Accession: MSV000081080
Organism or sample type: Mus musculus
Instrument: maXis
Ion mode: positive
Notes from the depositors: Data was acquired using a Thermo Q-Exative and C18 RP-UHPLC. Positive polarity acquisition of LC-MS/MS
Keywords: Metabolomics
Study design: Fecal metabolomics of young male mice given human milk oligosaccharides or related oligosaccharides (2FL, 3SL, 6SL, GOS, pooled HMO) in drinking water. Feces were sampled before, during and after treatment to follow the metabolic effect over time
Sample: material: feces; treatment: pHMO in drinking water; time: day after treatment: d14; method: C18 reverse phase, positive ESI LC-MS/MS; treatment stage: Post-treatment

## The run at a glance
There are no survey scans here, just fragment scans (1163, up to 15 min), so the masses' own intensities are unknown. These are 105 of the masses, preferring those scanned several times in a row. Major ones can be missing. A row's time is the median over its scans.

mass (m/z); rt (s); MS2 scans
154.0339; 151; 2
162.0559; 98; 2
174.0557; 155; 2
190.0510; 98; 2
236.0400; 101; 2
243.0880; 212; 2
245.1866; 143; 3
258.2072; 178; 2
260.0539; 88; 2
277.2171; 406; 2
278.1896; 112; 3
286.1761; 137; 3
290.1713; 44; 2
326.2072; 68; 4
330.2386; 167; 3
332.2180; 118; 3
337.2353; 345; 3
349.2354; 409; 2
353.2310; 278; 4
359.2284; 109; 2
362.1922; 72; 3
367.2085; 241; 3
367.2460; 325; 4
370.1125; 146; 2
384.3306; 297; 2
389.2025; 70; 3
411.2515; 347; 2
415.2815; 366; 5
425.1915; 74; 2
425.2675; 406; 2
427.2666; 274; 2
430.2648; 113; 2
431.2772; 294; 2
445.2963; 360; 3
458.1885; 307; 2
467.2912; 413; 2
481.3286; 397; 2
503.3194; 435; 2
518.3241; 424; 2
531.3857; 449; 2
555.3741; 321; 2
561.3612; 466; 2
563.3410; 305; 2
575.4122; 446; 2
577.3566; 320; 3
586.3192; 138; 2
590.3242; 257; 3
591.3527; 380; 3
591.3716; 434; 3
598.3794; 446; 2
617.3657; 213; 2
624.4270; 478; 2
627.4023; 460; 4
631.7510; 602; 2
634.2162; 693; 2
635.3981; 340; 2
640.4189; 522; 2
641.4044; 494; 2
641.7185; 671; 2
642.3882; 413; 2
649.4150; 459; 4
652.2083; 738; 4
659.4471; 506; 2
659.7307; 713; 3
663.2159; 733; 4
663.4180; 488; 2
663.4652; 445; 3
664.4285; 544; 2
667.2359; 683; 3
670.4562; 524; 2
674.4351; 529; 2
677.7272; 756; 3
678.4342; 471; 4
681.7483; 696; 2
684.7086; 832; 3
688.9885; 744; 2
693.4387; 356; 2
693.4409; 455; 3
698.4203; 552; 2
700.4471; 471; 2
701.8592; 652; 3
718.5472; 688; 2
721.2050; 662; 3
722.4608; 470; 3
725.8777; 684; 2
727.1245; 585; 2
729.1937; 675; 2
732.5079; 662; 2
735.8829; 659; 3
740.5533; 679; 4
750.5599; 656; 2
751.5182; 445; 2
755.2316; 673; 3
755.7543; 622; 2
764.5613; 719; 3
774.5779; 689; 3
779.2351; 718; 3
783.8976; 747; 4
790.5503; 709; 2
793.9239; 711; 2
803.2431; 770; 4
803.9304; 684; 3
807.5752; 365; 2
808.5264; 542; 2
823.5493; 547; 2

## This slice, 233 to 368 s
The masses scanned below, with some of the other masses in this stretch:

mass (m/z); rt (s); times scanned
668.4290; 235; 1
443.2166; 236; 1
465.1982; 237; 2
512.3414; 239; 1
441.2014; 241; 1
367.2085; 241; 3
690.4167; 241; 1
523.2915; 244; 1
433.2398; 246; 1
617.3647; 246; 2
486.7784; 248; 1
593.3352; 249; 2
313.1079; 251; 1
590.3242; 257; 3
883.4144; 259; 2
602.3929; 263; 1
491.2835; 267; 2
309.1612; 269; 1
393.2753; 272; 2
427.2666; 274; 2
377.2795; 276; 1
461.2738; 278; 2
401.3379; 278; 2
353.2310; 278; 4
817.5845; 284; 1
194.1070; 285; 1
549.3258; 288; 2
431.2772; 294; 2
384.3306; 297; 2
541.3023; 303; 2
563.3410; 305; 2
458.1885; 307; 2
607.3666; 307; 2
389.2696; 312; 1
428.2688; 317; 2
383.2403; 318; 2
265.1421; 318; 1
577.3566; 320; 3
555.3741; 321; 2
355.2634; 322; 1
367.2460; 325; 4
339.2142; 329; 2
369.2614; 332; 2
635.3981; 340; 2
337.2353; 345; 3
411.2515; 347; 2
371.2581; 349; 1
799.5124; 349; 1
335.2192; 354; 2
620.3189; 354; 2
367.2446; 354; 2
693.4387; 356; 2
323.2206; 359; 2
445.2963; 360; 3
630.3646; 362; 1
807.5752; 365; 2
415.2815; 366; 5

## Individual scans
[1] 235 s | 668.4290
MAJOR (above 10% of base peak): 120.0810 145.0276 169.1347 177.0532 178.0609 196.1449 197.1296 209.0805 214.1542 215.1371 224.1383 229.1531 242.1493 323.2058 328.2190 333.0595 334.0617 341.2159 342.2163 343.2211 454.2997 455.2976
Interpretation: Fragments with one fitting formula: 169.1347 C9H17N2O+, 120.0810 C8H10N+.

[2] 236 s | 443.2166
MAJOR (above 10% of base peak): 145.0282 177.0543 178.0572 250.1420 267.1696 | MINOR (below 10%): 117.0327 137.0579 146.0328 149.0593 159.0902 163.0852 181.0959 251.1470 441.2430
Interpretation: The ion is C24H31N2O6+. Confidence 0.95. Likely class: Cinnamic acids and derivatives.
Assigned peaks: 117.0327: C8H5O+; 145.0282: C9H5O2+; 149.0593: C9H9O2+; 177.0543: C10H9O3+; 181.0959: C9H13N2O2+; 250.1420: C14H20NO3+; 267.1696: C14H23N2O3+

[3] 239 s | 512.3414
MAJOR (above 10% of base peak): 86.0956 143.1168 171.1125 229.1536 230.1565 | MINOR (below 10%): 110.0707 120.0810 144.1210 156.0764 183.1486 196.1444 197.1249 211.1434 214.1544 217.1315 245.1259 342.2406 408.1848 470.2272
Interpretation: Ion C25H46N5O6+, likely [M+H]+ of C25H45N5O6; structure open. Confidence 0.93.
Assigned peaks: 86.0956: C5H12N+; 110.0707: C5H8N3+; 120.0810: C8H10N+; 156.0764: C6H10N3O2+; 171.1125: C8H15N2O2+; 183.1486: C10H19N2O+; 197.1249: C5H17N4O4+; 211.1434: C11H19N2O2+; 214.1544: C10H20N3O2+; 229.1536: C11H21N2O3+

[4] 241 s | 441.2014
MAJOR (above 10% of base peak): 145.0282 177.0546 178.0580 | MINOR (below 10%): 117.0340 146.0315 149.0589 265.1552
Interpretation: [M+H]+ of C24H28N2O6. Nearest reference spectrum Diferuloyl putrescine, COc1cc(C=CC(=O)NCCCCNC(=O)C=Cc2ccc(O)c(OC)c2)ccc1O; the fit is partial, so an isomer is as likely. (Phenols).
Assigned peaks: 117.0340: C8H5O+; 145.0282: C9H5O2+; 149.0589: C9H9O2+; 177.0546: C10H9O3+; 265.1552: C14H21N2O3+

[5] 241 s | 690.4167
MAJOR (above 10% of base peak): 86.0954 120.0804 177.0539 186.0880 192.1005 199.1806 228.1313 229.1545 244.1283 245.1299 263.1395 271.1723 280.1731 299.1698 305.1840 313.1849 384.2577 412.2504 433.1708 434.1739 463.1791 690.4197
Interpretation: Fragments with one fitting formula: 120.0804 C8H10N+, 86.0954 C5H12N+. Commonly read as 120.0804 (phenylalanine immonium), 86.0954 (leucine or isoleucine immonium), though other structures fit.

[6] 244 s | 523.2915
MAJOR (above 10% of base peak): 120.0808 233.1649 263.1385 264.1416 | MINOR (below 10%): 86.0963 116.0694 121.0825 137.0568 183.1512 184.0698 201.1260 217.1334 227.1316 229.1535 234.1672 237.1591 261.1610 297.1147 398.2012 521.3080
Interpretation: Ion C29H39N4O5+, likely [M+H]+ of C29H38N4O5; structure open. Confidence 0.95.
Possible structures for C29H38N4O5 [M+H]+ (probability): 0.10 CCC(C)C(NC(=O)C(N)Cc1ccccc1)C(=O)N1CCCC1C(=O)NC(Cc1ccccc1)C(=O)O (in silico); 0.09 CC(C)CC(NC(=O)C(N)Cc1ccccc1)C(=O)N1CCCC1C(=O)NC(Cc1ccccc1)C(=O)O (in silico); 0.81 none of these
Assigned peaks: 86.0963: C5H12N+; 120.0808: C8H10N+; 137.0568: C3H9N2O4+; 217.1334: C13H17N2O+; 233.1649: C14H21N2O+; 261.1610: C15H21N2O2+; 263.1385: C14H19N2O3+

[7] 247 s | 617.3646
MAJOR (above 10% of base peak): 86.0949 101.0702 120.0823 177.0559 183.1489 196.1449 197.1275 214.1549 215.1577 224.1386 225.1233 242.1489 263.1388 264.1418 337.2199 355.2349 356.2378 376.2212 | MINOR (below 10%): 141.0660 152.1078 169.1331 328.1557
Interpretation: Ion C31H49N6O7+, likely [M+H]+ of C31H48N6O7; structure open. Confidence 0.94. Likely class: Polypeptides.
Assigned peaks: 101.0702: C4H9N2O+; 141.0660: C6H9N2O2+; 152.1078: C9H14NO+; 169.1331: C9H17N2O+; 177.0559: C10H9O3+; 183.1489: C10H19N2O+; 196.1449: C10H18N3O+; 197.1275: C10H17N2O2+; 214.1549: C10H20N3O2+; 224.1386: C11H18N3O2+; 225.1233: C11H17N2O3+; 242.1489: C11H20N3O3+; 263.1388: C14H19N2O3+; 355.2349: C17H31N4O4+

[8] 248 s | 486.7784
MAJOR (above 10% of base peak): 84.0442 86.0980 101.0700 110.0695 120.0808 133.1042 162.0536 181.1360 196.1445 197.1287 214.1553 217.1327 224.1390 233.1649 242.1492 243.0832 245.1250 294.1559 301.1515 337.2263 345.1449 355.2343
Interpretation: Fragments with one fitting formula: 120.0808 C8H10N+, 101.0700 C4H9N2O+, 84.0442 C4H6NO+. Commonly read as 120.0808 (phenylalanine immonium), 84.0442 (glutamate or glutamine fragment), though other structures fit.

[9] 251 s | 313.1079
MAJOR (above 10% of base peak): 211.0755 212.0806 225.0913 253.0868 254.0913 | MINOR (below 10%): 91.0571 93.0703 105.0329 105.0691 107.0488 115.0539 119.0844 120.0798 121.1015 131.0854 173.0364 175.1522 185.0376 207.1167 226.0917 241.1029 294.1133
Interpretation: The ion is C18H17O5+. Confidence 0.98.
Assigned peaks: 93.0703: C7H9+; 105.0329: C7H5O+; 105.0691: C8H9+; 107.0488: C7H7O+; 115.0539: C9H7+; 119.0844: C9H11+; 131.0854: C10H11+; 207.1167: C16H15+; 211.0755: C14H11O2+; 225.0913: C15H13O2+; 253.0868: C16H13O3+

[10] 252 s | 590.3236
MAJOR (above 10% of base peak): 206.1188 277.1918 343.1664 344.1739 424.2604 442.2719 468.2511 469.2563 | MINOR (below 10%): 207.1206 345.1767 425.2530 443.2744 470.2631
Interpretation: Ion C34H44N3O6+, likely [M+H]+ of C34H43N3O6; structure open. A better scan would help confirm this. Confidence 0.74.
Possible structures for C34H43N3O6 [M+H]+ (probability): 0.14 O=C(CCc1ccc(O)cc1)NCCCCN(CCCNC(=O)CCc1ccc(O)cc1)C(=O)CCc1ccc(O)cc1 (in silico); 0.86 none of these
Assigned peaks: 206.1188: C12H16NO2+; 277.1918: C16H25N2O2+; 344.1739: C22H22N3O+; 469.2563: C28H37O6+

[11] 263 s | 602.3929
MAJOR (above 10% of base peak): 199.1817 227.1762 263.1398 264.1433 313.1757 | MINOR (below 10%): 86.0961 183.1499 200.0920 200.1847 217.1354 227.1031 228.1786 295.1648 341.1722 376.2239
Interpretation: Ion C32H52N5O6+, likely [M+H]+ of C32H51N5O6; structure open. Confidence 0.94. Likely class: Polypeptides.
Assigned peaks: 86.0961: C5H12N+; 183.1499: C10H19N2O+; 199.1817: C11H23N2O+; 227.1762: C12H23N2O2+; 263.1398: C14H19N2O3+; 313.1757: C15H25N2O5+; 376.2239: C20H30N3O4+

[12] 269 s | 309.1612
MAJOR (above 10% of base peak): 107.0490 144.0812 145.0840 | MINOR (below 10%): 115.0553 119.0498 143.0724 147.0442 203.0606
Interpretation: Ion C19H21N2O2+, likely [M+H]+ of C19H20N2O2; structure open. Confidence 0.91. Likely class: Indoles and derivatives.
Possible structures for C19H20N2O2 [M+H]+ (probability): 0.17 3-(4-hydroxyphenyl)-N-[2-(1H-indol-3-yl)ethyl]propanamide, O=C(CCc1ccc(O)cc1)NCCc1c[nH]c2ccccc12 (in silico); 0.83 none of these
Assigned peaks: 107.0490: C7H7O+; 144.0812: C10H10N+; 147.0442: C9H7O2+

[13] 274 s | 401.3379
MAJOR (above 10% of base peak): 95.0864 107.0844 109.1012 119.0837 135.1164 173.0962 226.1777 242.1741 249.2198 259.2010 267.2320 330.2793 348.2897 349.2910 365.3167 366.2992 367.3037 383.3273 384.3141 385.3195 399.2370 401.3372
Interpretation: Ion C22H45N2O4+, likely [M+H]+ of C22H44N2O4; structure open. Confidence 0.94.
Assigned peaks: 95.0864: C7H11+; 107.0844: C8H11+; 109.1012: C8H13+; 135.1164: C10H15+; 173.0962: C12H13O+; 242.1741: C13H24NO3+; 259.2010: C13H27N2O3+; 267.2320: C17H31O2+; 330.2793: C22H36NO+; 348.2897: C22H38NO2+; 365.3167: C22H41N2O2+; 366.2992: C22H40NO3+; 383.3273: C22H43N2O3+; 401.3372: C22H45N2O4+ precursor

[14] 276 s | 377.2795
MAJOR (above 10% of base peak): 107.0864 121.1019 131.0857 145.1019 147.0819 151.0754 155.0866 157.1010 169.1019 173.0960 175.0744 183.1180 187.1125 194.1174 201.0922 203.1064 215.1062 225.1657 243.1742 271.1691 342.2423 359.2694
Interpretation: Ion formula probably C22H37N2O3+. Confidence 0.56.
Assigned peaks: 107.0864: C8H11+; 121.1019: C9H13+; 131.0857: C10H11+; 145.1019: C11H13+; 151.0754: C9H11O2+; 155.0866: C12H11+; 157.1010: C12H13+; 169.1019: C13H13+; 173.0960: C12H13O+; 175.0744: C11H11O2+; 183.1180: C14H15+; 187.1125: C13H15O+; 194.1174: C11H16NO2+; 201.0922: C13H13O2+; 203.1064: C13H15O2+; 243.1742: C17H23O+; 342.2423: C22H32NO2+; 359.2694: C22H35N2O2+

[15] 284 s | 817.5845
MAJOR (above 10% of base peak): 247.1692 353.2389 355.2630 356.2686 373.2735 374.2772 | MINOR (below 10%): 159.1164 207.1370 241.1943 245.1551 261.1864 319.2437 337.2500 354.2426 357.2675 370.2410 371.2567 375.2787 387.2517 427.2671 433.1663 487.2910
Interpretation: The ion is C48H81O10+. Confidence 1.00. Likely class: Steroids and steroid derivatives.
Assigned peaks: 207.1370: C13H19O2+; 245.1551: C16H21O2+; 247.1692: C16H23O2+; 261.1864: C17H25O2+; 337.2500: C24H33O+; 355.2630: C24H35O2+; 371.2567: C24H35O3+; 373.2735: C24H37O3+; 387.2517: C24H35O4+

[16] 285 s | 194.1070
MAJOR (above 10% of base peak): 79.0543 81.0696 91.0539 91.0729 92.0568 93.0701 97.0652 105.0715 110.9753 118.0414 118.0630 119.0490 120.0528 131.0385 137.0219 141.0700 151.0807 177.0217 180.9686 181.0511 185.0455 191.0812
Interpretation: No annotation.

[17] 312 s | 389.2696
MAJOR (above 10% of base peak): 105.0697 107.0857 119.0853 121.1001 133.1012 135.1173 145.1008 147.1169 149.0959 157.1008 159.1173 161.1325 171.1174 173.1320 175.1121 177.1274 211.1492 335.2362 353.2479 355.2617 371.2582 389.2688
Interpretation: The ion is C24H37O4+. Confidence 1.00. Likely class: Steroids and steroid derivatives.
Assigned peaks: 105.0697: C8H9+; 107.0857: C8H11+; 119.0853: C9H11+; 121.1001: C9H13+; 133.1012: C10H13+; 135.1173: C10H15+; 145.1008: C11H13+; 147.1169: C11H15+; 149.0959: C10H13O+; 157.1008: C12H13+; 159.1173: C12H15+; 161.1325: C12H17+; 171.1174: C13H15+; 173.1320: C13H17+; 175.1121: C12H15O+; 177.1274: C12H17O+; 211.1492: C16H19+; 335.2362: C24H31O+; 353.2479: C24H33O2+; 371.2582: C24H35O3+; 389.2688: C24H37O4+ precursor

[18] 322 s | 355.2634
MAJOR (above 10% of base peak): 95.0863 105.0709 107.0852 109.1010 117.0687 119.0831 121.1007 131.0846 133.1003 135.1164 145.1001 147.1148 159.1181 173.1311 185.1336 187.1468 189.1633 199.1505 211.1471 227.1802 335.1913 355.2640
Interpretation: The ion is C24H35O2+. Confidence 1.00.
Assigned peaks: 95.0863: C7H11+; 105.0709: C8H9+; 107.0852: C8H11+; 109.1010: C8H13+; 117.0687: C9H9+; 121.1007: C9H13+; 131.0846: C10H11+; 133.1003: C10H13+; 135.1164: C10H15+; 145.1001: C11H13+; 159.1181: C12H15+; 173.1311: C13H17+; 185.1336: C14H17+; 187.1468: C14H19+; 189.1633: C14H21+; 211.1471: C16H19+; 227.1802: C17H23+; 355.2640: C24H35O2+ precursor

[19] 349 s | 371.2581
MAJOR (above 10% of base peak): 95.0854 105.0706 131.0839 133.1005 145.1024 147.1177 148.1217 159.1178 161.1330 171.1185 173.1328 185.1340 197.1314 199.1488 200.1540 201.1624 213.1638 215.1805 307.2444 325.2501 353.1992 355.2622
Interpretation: The ion is C24H35O3+. Confidence 0.99. Likely class: Steroids and steroid derivatives.
Assigned peaks: 95.0854: C7H11+; 105.0706: C8H9+; 133.1005: C10H13+; 145.1024: C11H13+; 147.1177: C11H15+; 159.1178: C12H15+; 161.1330: C12H17+; 173.1328: C13H17+; 185.1340: C14H17+; 197.1314: C15H17+; 199.1488: C15H19+; 201.1624: C15H21+; 213.1638: C16H21+; 215.1805: C16H23+; 307.2444: C23H31+; 325.2501: C23H33O+

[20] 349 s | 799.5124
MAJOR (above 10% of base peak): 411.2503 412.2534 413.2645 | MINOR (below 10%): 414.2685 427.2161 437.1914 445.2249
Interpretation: The ion is C48H72NaO8+. Confidence 1.00. Likely class: Steroids and steroid derivatives.
Assigned peaks: 413.2645: C24H38NaO4+; 445.2249: C25H33O7+

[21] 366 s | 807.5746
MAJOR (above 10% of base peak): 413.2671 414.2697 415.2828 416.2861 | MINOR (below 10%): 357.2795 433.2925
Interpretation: The ion is C48H80NaO8+. Confidence 1.00. Likely class: Steroids and steroid derivatives.
Assigned peaks: 357.2795: C24H37O2+

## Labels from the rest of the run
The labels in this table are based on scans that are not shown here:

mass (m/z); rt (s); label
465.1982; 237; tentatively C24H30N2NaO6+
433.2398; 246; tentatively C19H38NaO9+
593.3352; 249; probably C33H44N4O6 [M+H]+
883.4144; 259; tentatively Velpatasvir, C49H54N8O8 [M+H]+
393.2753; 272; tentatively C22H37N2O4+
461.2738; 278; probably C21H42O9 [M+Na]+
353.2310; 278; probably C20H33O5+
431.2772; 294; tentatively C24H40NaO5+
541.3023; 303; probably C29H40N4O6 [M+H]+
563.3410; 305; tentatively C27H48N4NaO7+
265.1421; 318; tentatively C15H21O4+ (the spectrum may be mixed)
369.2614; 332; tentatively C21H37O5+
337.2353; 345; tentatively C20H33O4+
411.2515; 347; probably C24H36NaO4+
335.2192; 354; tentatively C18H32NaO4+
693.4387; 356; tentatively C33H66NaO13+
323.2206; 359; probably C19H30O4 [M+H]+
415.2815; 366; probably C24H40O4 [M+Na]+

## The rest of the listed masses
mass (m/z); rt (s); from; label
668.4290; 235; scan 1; unknown
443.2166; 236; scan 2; C24H31N2O6+
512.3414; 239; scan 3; probably C25H45N5O6 [M+H]+
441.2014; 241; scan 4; tentatively Diferuloyl putrescine or an isomer, C24H28N2O6 [M+H]+
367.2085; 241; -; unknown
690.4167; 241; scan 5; unknown
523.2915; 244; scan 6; probably C29H38N4O5 [M+H]+
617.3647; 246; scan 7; probably C31H48N6O7 [M+H]+
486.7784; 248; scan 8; unknown
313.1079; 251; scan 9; C18H17O5+
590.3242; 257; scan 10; probably C34H43N3O6 [M+H]+
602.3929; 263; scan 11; probably C32H51N5O6 [M+H]+
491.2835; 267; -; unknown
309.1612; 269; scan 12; probably C19H20N2O2 [M+H]+
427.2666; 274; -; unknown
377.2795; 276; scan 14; tentatively C22H37N2O3+
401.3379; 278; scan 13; probably C22H44N2O4 [M+H]+
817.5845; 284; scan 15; C48H81O10+
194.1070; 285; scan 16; unknown
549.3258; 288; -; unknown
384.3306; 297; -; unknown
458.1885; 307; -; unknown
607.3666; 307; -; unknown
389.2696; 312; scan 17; C24H37O4+
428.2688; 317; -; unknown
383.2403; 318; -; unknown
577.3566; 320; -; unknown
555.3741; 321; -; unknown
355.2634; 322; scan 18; C24H35O2+
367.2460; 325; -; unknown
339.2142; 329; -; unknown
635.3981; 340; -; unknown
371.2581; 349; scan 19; C24H35O3+
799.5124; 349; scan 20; C48H72NaO8+
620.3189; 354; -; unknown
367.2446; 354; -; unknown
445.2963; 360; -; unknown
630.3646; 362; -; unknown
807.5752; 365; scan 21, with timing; probably [2M+Na]+ of the molecule that gives 415.2815 (C24H40O4)

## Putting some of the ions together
- At 366 s, 2 masses probably come from one molecule, C24H40O4: 415.2815 [M+Na]+ and 807.5752 [2M+Na]+.